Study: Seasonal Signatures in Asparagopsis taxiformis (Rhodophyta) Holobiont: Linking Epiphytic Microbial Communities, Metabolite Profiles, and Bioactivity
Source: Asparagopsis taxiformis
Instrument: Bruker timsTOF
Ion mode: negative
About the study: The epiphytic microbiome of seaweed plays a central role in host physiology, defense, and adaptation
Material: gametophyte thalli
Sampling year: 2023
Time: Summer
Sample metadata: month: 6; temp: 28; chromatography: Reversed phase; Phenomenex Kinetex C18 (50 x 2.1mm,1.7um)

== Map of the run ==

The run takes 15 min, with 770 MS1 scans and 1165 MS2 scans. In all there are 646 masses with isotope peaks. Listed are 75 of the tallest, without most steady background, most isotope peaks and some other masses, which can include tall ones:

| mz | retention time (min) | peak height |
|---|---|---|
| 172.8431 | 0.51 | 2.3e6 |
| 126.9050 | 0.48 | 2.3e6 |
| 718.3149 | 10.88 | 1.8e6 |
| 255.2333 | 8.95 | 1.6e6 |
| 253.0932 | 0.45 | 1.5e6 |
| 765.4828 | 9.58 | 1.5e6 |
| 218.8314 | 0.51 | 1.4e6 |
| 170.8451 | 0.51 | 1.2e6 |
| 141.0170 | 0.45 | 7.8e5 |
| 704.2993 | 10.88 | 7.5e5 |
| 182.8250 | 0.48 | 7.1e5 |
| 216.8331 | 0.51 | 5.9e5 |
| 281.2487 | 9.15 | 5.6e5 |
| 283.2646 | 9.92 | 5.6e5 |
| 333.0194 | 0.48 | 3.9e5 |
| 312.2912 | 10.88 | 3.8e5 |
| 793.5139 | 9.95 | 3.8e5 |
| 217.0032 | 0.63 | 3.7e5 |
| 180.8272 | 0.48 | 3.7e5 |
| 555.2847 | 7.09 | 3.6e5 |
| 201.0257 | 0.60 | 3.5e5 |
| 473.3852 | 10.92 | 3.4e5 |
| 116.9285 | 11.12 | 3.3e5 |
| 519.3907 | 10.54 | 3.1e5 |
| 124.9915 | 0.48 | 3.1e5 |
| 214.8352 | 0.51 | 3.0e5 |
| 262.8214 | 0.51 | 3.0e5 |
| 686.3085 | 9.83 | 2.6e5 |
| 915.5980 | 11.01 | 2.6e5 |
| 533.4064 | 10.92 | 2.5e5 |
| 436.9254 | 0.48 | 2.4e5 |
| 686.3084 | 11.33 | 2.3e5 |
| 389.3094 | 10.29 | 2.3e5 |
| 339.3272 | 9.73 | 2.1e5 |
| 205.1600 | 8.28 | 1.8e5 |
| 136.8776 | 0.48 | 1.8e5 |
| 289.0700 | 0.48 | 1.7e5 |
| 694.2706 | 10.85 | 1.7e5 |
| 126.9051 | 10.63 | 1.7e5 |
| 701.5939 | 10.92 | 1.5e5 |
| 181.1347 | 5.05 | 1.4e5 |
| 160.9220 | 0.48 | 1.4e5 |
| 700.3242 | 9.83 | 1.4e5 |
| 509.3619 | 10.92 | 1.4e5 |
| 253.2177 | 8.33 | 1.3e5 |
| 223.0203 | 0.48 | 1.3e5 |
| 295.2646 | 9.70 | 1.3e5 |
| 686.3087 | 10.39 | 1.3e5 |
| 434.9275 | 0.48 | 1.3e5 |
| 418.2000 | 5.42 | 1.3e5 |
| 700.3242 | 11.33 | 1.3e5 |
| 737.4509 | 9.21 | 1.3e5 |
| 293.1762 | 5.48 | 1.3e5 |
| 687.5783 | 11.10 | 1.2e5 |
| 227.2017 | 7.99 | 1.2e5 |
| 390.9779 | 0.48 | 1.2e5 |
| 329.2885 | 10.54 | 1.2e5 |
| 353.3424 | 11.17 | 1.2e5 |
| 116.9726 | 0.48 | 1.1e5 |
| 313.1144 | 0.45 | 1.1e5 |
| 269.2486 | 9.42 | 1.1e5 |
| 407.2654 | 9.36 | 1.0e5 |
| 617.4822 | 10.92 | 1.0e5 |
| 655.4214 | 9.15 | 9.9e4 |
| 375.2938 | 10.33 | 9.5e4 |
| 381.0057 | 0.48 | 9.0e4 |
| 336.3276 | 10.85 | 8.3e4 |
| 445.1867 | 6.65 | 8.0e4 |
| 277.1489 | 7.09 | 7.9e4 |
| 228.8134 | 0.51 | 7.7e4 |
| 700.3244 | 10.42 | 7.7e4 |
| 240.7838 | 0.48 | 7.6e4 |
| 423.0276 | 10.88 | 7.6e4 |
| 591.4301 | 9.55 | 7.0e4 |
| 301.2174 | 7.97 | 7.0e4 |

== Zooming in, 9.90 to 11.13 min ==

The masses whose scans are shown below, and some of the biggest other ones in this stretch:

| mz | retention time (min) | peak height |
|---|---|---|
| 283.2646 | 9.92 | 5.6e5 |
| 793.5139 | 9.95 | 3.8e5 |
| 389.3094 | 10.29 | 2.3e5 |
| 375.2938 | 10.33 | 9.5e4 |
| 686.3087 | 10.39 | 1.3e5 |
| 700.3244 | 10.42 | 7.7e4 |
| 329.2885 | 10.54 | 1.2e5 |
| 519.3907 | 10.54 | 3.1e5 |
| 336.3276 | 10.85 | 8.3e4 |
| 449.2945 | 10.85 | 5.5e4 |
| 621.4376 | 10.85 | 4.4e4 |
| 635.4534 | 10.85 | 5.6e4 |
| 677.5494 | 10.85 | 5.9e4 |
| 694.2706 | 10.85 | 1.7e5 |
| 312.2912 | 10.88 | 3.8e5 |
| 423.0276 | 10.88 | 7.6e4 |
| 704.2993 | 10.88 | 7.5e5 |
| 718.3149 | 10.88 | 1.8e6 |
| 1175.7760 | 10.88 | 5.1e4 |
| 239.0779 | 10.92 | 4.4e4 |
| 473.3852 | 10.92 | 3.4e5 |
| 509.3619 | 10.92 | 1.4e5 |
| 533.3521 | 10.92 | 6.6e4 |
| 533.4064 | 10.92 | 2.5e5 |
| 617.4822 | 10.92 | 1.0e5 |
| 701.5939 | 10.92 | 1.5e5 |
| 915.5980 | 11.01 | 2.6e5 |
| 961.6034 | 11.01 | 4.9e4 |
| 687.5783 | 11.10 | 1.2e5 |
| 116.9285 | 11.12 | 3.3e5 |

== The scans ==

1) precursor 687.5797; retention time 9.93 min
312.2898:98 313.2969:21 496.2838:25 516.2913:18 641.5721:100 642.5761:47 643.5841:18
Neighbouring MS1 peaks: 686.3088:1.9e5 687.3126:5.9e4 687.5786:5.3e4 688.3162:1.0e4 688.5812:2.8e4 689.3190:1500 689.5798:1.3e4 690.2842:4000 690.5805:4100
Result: Tentative composition C40H79O8-. A better scan would help confirm this. The spectrum may be mixed.

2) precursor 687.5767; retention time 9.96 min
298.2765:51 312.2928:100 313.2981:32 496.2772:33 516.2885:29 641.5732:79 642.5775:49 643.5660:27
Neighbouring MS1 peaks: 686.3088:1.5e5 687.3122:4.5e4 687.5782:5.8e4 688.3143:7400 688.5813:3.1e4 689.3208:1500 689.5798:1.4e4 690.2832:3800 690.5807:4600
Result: Tentative composition C40H79O8-. A better scan would help confirm this. Some main peaks are unassigned, so the spectrum may be mixed.

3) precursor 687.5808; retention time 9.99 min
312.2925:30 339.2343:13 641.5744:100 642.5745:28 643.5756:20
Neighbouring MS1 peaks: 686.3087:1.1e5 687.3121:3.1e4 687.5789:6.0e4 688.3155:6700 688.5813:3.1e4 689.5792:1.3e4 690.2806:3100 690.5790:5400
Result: Reads as inorganic or metal-containing ion. (p = 0.80)

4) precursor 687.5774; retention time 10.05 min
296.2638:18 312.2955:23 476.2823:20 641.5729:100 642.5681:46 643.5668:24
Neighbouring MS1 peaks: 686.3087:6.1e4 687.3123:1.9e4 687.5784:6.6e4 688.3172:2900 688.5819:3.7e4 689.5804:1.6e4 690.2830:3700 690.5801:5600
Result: Reads as inorganic or metal-containing ion. (p = 0.80)

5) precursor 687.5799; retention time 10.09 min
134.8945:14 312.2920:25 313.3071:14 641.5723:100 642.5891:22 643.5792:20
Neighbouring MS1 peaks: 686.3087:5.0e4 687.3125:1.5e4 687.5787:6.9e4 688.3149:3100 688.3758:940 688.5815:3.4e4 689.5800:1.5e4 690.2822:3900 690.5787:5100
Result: Tentative composition C40H79O8-. A better scan would help confirm this. (p = 0.82).
Fragment ions: m/z 641.5723 C39H77O6- (CH2O2 lost)

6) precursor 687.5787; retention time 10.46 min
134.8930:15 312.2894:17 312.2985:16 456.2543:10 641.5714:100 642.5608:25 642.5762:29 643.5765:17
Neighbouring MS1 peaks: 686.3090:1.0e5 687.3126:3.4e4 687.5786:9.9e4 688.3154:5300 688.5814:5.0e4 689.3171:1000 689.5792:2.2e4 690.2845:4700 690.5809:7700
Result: Reads as inorganic or metal-containing ion. (p = 0.80)

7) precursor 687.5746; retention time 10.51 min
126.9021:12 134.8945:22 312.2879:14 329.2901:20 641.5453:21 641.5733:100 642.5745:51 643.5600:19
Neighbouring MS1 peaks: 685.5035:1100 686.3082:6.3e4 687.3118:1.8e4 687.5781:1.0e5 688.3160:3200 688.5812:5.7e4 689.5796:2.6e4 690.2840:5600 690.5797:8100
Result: Reads as inorganic or metal-containing ion. (p = 0.80)

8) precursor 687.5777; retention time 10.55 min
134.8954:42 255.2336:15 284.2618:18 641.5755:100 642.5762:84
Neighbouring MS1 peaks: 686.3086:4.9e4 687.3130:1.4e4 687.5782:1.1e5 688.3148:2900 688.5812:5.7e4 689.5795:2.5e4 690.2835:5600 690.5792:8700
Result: Tentative composition C40H79O8-. A better scan would help confirm this.

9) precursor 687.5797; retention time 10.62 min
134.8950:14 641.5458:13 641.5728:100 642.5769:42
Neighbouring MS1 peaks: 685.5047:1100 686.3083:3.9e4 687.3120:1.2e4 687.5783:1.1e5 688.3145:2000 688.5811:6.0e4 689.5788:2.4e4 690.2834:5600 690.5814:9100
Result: Reads as inorganic or metal-containing ion. (p = 0.80)

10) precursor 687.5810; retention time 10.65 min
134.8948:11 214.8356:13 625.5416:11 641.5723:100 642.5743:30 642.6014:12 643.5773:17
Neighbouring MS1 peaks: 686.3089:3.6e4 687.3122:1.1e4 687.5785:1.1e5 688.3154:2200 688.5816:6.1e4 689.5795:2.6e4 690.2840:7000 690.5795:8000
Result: Reads as inorganic or metal-containing ion. (p = 0.80)

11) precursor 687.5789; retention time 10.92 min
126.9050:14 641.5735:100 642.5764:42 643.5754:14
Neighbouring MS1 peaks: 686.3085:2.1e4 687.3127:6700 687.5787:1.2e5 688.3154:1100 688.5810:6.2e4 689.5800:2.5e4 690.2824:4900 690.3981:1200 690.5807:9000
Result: Reads as inorganic or metal-containing ion. (p = 0.80)

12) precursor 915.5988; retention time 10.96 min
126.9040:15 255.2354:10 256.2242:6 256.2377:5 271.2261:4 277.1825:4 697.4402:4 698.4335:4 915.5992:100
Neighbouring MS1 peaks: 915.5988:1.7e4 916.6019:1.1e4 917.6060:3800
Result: Tentative composition C56H83O10-. A better scan would help confirm this.

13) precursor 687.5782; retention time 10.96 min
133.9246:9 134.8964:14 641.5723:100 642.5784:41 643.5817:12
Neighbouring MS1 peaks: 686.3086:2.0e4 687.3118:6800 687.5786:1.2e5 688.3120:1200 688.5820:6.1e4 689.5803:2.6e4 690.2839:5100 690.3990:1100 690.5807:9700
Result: Reads as inorganic or metal-containing ion. (p = 0.80)

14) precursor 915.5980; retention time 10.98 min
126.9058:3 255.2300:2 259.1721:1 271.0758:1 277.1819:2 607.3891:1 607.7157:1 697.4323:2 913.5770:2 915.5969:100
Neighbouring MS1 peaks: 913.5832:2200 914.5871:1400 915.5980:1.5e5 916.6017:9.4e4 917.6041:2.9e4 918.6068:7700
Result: Tentative composition C56H83O10-. A better scan would help confirm this.

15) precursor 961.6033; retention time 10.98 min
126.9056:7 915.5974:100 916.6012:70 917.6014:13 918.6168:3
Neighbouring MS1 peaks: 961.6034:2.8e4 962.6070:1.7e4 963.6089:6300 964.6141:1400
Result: Tentative composition C50H90O15P-. (p = 0.59).
Fragment ions: m/z 915.5974 C49H88O13P- (CH2O2 lost)

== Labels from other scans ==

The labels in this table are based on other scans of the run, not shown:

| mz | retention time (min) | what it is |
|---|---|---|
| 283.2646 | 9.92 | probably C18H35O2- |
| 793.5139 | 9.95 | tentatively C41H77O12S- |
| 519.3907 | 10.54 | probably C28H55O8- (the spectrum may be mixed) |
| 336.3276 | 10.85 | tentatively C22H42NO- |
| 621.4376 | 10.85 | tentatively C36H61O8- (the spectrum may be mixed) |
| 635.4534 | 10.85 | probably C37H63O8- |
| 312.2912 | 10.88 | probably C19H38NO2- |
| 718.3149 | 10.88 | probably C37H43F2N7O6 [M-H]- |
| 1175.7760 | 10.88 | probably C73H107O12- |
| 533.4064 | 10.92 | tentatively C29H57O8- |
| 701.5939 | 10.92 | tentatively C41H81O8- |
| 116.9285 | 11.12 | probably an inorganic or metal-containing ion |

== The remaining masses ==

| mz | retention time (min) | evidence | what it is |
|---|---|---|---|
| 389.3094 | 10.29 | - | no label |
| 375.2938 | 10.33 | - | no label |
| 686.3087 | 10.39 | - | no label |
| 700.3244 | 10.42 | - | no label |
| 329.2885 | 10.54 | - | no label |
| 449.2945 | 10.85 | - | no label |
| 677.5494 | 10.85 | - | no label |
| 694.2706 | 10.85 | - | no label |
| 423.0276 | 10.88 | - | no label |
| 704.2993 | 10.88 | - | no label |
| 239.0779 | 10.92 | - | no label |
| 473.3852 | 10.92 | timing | probably [M-H]- of the molecule that gives 533.4064 (tentatively C27H54O6) |
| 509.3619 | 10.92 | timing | probably [M+Cl]- of the molecule that gives 533.4064 (tentatively C27H54O6) |
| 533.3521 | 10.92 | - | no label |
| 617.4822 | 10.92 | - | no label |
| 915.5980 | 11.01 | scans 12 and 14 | tentatively C56H83O10- |
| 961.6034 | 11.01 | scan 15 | tentatively C50H90O15P- |
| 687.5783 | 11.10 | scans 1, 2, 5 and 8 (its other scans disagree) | tentatively C40H79O8- (the spectrum may be mixed) |

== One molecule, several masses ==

- At 10.92 min, 3 masses probably come from one molecule, C27H54O6: 533.4064 [M+CH3COO]-, 473.3852 [M-H]- and 509.3619 [M+Cl]-.